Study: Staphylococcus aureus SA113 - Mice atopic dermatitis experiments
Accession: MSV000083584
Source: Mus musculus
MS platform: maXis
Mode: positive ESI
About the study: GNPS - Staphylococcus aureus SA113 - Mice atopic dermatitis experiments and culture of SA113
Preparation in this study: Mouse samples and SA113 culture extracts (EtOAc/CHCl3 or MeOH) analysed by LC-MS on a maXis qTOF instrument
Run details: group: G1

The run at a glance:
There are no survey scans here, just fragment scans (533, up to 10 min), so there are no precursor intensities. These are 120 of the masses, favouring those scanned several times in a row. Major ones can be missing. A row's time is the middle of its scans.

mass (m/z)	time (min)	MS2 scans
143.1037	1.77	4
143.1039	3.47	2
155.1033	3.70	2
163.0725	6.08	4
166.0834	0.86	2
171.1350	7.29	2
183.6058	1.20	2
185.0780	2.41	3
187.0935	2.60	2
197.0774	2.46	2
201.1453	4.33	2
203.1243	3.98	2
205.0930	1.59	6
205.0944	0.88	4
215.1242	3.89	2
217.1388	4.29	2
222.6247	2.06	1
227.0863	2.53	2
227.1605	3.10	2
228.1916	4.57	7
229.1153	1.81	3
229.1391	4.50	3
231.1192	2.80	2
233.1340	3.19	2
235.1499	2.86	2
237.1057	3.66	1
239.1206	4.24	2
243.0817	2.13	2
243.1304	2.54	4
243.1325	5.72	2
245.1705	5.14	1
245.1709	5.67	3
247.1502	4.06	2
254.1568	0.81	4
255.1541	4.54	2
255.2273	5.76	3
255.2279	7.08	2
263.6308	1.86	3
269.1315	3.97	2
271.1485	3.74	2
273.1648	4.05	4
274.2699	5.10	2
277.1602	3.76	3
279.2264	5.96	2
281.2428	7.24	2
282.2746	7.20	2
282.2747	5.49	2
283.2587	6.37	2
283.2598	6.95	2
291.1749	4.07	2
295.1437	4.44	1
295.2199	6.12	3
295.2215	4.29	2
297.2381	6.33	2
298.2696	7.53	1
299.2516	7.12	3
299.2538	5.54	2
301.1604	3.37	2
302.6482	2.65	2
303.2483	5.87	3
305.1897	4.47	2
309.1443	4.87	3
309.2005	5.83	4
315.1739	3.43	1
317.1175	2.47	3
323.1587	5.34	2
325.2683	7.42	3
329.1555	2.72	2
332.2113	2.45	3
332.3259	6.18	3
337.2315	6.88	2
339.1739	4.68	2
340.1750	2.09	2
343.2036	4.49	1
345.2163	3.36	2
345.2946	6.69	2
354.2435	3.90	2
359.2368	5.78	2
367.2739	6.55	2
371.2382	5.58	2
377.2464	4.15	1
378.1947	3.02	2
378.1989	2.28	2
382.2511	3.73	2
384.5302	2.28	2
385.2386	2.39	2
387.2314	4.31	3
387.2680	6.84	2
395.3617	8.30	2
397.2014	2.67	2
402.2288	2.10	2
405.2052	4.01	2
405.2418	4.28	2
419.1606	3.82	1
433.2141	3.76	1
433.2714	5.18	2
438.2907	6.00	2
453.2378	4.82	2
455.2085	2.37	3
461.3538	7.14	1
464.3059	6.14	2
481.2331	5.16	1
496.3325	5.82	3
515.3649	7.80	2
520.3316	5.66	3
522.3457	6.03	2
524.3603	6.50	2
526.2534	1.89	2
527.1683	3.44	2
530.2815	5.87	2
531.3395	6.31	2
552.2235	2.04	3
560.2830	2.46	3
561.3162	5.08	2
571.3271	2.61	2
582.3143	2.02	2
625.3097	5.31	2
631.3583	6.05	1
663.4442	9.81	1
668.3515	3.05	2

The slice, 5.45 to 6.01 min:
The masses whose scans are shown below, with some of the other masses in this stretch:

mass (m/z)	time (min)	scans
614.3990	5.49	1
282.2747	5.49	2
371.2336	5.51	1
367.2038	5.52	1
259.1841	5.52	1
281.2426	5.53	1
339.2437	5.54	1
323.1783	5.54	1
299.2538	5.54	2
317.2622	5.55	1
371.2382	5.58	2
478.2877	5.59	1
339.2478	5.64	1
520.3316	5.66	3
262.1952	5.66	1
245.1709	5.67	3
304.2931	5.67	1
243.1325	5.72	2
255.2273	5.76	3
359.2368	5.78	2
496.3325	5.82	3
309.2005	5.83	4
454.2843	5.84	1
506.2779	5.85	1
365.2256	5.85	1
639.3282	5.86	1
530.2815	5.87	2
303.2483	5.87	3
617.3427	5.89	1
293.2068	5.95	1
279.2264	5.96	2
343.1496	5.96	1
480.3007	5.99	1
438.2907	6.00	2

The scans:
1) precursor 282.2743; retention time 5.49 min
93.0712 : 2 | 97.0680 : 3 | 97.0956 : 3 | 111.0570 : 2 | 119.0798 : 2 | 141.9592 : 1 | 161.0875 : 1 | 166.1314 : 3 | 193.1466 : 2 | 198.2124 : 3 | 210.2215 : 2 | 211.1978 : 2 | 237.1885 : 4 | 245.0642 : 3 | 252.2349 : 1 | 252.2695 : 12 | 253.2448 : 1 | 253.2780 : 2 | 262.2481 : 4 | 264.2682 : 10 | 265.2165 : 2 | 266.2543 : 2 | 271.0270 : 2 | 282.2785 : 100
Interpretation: Precursor loses H2O to 264.2682.

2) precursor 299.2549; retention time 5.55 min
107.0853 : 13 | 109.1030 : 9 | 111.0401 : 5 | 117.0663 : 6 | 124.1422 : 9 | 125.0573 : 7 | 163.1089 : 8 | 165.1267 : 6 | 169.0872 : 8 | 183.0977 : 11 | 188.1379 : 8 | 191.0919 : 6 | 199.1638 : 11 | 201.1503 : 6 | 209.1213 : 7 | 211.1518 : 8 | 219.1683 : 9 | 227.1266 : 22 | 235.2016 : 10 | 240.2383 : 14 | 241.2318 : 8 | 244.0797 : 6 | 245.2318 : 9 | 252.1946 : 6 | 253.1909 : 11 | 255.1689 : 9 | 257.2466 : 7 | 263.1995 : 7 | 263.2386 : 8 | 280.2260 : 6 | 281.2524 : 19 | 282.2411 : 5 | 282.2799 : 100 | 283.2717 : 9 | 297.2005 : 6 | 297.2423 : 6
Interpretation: Tentative composition C18H35O3+. Much of the strong signal is not assigned to this ion.

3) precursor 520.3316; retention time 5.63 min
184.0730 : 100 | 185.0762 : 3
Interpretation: Likely the lipid LPC 18:2 (C26H50NO7P, [M+H]+). Confidence 0.83.
Peaks:
  184.0730 = C5H15NO4P+

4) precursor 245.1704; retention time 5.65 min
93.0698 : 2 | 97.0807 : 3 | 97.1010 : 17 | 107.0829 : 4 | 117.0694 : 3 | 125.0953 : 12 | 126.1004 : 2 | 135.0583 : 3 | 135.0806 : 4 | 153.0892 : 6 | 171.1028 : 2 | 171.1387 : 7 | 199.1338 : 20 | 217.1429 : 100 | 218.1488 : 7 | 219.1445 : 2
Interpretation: Likely Diethyl azelate, CCOC(=O)CCCCCCCC(=O)OCC (C13H24O4, [M+H]+). Confidence 0.82. Likely class: Fatty Acyls.
Candidates for C13H24O4 [M+H]+, with the chance of each:
  Diethyl azelate, CCOC(=O)CCCCCCCC(=O)OCC (82%)
  none of these (18%)
Peaks:
  97.1010 = C7H13+
  125.0953 = C8H13O+
  171.1387 = C10H19O2+ (piece *CCCCCCCC(=O)OCC)
  199.1338 = C11H19O3+ (C2H6O lost)
  217.1429 = C11H21O4+ (C2H4 lost)

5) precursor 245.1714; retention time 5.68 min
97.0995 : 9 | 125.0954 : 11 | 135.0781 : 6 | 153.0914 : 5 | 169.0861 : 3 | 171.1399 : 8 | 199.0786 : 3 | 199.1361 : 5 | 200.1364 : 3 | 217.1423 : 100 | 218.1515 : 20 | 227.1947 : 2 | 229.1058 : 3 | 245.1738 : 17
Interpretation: Likely Diethyl azelate, CCOC(=O)CCCCCCCC(=O)OCC (C13H24O4, [M+H]+). This scan alone may not settle the call. Confidence 0.77.
Candidates for C13H24O4 [M+H]+, with the chance of each:
  Diethyl azelate, CCOC(=O)CCCCCCCC(=O)OCC (77%)
  none of these (23%)
Peaks:
  125.0954 = C8H13O+
  171.1399 = C10H19O2+ (piece *CCCCCCCC(=O)OCC)
  217.1423 = C11H21O4+ (C2H4 lost)
  245.1738 = C13H25O4+ precursor

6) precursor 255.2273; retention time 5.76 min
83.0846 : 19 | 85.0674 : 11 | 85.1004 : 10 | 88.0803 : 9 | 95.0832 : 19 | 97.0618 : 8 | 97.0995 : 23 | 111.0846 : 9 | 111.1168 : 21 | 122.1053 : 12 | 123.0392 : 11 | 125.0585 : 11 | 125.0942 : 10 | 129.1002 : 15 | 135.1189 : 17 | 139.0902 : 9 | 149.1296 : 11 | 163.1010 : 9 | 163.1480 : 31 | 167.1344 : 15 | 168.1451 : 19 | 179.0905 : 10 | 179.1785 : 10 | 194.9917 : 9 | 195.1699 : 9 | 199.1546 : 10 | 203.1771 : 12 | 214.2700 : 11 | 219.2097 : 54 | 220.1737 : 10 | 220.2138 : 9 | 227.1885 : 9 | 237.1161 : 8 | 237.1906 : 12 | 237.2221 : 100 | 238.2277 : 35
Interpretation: The ion is C16H31O2+. This scan alone may not settle the call.

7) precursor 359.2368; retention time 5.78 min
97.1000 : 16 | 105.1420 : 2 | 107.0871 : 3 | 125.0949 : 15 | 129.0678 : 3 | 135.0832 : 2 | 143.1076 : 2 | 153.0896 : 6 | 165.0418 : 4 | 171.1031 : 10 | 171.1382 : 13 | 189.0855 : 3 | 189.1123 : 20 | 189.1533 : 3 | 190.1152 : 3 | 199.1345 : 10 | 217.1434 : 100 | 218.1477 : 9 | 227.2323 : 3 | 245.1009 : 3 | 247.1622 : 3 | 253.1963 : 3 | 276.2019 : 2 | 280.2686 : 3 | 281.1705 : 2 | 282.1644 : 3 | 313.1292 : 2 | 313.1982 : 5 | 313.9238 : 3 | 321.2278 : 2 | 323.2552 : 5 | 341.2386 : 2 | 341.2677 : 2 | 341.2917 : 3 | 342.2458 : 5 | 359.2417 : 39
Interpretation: Low-mass fragments fit 97.1000 C7H13+. Candidate ion formulas, none certain: C19H35O6+ 0.14.

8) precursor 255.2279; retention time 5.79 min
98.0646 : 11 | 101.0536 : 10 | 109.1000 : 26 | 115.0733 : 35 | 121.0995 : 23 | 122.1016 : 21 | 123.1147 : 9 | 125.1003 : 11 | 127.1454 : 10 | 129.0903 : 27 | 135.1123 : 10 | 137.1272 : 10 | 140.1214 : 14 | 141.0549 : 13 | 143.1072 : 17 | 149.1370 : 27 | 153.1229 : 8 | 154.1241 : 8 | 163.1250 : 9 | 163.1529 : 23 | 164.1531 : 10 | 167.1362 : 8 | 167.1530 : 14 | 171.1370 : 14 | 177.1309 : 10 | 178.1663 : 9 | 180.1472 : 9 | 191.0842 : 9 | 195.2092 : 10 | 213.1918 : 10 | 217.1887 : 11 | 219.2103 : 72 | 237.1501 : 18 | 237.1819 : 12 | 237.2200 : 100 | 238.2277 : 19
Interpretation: The ion is C16H31O2+. This scan alone may not settle the call. Confidence 0.96.
Peaks:
  109.1000 = C8H13+
  129.0903 = C7H13O2+
  143.1072 = C8H15O2+
  171.1370 = C10H19O2+ (C6H12 lost)
  195.2092 = C14H27+ (C2H4O2 lost)
  219.2103 = C16H27+ (2 H2O lost)
  237.2200 = C16H29O+ (H2O lost)

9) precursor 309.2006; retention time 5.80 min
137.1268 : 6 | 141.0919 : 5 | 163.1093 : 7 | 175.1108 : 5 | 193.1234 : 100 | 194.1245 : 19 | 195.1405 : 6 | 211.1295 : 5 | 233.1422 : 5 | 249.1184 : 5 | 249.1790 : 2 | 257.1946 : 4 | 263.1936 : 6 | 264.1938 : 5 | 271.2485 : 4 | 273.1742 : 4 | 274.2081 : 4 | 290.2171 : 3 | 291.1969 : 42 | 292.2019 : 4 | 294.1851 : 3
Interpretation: Tentative composition C18H29O4+. This scan alone may not settle the call. Confidence 0.75.
Peaks:
  141.0919 = C8H13O2+
  175.1108 = C12H15O+
  193.1234 = C12H17O2+
  291.1969 = C18H27O3+ (H2O lost)

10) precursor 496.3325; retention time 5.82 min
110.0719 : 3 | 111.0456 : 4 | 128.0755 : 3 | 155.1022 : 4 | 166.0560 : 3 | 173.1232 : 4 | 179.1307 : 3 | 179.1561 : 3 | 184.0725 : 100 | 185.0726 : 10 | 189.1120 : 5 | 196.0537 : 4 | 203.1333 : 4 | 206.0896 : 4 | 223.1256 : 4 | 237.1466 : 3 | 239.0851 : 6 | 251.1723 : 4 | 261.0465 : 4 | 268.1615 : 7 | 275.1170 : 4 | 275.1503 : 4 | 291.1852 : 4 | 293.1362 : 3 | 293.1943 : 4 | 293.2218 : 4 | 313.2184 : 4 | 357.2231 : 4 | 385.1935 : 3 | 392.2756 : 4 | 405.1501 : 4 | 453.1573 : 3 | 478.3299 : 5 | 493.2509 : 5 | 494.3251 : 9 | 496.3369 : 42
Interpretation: Tentative composition C24H51NO7P+. This scan alone may not settle the call. Confidence 0.84.
Peaks:
  111.0456 = C6H7O2+
  184.0725 = C5H15NO4P+
  189.1120 = C9H17O4+
  293.2218 = C15H34O3P+
  478.3299 = C24H49NO6P+ (H2O lost)
  496.3369 = C24H51NO7P+ precursor

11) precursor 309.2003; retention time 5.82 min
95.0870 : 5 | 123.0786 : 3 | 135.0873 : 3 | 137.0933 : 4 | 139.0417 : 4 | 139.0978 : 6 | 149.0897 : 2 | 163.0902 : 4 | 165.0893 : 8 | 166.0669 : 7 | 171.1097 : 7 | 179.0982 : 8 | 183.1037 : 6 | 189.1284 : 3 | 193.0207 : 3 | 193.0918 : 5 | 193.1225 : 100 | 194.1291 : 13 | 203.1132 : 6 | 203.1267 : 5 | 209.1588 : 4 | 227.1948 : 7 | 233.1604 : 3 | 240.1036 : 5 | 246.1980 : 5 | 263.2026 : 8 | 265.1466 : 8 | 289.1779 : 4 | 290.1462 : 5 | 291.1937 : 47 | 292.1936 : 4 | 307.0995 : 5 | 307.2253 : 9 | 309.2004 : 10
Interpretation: C18H29O4+; most likely C18H28O4 as [M+H]+. No structure assigned. This scan alone may not settle the call. Confidence 0.70.
Peaks:
  95.0870 = C7H11+
  183.1037 = C10H15O3+
  193.1225 = C12H17O2+
  203.1267 = C10H19O4+
  263.2026 = C17H27O2+ (CH2O2 lost)
  265.1466 = C15H21O4+ (C3H8 lost)
  291.1937 = C18H27O3+ (H2O lost)

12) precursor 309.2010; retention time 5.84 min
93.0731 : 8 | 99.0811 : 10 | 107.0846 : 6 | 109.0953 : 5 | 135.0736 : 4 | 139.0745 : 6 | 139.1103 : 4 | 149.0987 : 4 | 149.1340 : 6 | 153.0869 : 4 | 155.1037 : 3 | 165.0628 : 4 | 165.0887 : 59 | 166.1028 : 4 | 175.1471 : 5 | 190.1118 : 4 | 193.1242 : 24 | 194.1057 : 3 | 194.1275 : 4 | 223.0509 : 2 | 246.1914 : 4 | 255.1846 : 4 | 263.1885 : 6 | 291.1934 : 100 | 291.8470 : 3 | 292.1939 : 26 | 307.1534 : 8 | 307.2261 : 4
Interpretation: C18H29O4+; most likely C18H28O4 as [M+H]+. No structure assigned. This scan alone may not settle the call. Confidence 0.81.
Peaks:
  99.0811 = C6H11O+
  107.0846 = C8H11+
  139.0745 = C8H11O2+
  149.1340 = C11H17+
  175.1471 = C13H19+
  193.1242 = C12H17O2+
  291.1934 = C18H27O3+ (H2O lost)

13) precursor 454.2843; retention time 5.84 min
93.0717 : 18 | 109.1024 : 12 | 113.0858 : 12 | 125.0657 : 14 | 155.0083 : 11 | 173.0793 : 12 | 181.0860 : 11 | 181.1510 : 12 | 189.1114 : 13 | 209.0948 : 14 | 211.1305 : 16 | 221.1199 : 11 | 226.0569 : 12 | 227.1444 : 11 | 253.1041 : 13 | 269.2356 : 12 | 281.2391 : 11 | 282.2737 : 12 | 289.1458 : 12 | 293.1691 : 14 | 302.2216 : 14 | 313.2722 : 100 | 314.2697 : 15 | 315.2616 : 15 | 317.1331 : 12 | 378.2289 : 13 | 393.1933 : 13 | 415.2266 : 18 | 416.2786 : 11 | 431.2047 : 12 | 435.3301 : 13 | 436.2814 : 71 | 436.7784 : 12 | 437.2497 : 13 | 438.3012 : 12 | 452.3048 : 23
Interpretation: Precursor loses C2H8NO4P to 313.2722. Low-mass fragments fit 109.1024 C8H13+, 93.0717 C7H9+.

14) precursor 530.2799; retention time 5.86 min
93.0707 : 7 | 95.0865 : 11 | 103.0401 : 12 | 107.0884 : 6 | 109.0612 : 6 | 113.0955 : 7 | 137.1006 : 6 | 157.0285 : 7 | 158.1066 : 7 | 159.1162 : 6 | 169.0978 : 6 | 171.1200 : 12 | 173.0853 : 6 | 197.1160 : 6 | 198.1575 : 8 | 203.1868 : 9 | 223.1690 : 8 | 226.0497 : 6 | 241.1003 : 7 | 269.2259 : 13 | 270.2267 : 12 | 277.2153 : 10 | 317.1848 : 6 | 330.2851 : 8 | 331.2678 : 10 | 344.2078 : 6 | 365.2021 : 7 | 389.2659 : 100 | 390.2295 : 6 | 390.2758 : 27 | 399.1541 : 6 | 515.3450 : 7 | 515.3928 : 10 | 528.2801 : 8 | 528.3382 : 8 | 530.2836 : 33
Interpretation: Precursor loses C2H8NO4P to 389.2659. Low-mass fragments fit 95.0865 C7H11+, 93.0707 C7H9+.

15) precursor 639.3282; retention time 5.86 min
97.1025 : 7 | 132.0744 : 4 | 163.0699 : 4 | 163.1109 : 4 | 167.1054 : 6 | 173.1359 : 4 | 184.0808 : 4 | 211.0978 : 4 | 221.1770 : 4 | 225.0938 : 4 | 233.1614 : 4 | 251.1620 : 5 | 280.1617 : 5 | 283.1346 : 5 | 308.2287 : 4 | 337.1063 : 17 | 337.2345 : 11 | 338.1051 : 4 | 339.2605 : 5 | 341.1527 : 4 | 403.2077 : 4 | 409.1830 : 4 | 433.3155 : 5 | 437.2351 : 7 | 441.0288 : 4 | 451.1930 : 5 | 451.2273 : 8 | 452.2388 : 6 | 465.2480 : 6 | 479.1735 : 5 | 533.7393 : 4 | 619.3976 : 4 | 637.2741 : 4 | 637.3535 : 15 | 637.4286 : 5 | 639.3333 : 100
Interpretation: Low-mass fragments fit 97.1025 C7H13+.

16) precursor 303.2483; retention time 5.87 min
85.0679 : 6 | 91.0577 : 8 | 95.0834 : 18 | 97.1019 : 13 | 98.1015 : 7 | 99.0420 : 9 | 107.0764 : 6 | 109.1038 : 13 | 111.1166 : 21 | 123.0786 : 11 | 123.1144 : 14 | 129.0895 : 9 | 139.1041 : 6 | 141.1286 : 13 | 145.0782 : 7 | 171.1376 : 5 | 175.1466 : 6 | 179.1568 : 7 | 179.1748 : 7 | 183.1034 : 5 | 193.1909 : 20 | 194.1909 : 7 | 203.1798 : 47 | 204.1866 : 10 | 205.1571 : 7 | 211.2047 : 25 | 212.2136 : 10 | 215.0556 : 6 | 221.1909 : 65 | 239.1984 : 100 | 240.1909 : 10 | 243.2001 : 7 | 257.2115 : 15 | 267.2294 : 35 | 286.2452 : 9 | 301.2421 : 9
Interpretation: Tentative composition C17H35O4+. This scan alone may not settle the call.

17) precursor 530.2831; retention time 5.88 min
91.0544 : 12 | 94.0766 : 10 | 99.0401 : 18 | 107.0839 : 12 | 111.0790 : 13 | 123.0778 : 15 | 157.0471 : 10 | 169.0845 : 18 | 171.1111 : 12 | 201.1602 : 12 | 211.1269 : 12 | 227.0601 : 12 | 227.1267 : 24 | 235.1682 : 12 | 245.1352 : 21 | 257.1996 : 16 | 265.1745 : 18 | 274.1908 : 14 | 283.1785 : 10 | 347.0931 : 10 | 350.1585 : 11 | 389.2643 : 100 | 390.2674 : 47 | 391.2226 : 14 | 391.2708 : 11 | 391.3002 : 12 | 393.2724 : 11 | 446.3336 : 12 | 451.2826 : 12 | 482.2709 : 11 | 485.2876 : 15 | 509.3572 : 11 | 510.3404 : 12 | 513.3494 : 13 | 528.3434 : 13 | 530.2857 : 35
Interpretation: Not annotated.

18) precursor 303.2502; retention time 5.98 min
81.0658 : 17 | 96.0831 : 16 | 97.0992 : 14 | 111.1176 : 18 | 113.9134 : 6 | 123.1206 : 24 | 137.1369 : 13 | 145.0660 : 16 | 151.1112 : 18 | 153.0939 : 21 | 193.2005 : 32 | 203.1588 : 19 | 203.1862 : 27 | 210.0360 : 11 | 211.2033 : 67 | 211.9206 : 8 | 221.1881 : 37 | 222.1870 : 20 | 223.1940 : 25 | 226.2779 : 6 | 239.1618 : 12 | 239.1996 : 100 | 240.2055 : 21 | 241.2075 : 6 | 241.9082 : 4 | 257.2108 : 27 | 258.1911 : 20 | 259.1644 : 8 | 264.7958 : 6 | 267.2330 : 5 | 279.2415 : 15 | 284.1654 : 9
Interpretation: Tentative composition C17H35O4+. Much of the strong signal is not assigned to this ion.

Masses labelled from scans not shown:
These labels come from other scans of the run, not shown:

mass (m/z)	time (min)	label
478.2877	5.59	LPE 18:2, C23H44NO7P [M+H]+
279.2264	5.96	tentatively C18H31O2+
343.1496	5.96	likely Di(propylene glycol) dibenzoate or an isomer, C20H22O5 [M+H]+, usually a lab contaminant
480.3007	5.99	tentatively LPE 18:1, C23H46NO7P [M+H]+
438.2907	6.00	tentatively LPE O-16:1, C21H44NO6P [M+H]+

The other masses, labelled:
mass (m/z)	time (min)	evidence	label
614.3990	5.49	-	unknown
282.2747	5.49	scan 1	unknown
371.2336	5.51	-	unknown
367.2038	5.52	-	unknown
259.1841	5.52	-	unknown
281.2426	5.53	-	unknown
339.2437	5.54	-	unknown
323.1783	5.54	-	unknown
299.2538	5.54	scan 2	tentatively C18H35O3+ (the spectrum may be mixed)
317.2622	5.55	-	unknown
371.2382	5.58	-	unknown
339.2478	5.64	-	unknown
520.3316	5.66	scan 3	likely LPC 18:2, C26H50NO7P [M+H]+
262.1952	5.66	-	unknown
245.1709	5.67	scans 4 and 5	likely Diethyl azelate, C13H24O4 [M+H]+, usually a lab contaminant
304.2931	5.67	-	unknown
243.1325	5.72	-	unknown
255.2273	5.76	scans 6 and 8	probably C16H31O2+
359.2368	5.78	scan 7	unknown
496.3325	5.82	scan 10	tentatively C24H51NO7P+
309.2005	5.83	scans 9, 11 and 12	probably C18H28O4 [M+H]+
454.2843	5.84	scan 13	unknown
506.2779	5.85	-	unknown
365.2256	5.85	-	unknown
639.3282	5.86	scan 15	unknown
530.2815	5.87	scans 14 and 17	unknown
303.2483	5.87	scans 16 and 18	tentatively C17H35O4+
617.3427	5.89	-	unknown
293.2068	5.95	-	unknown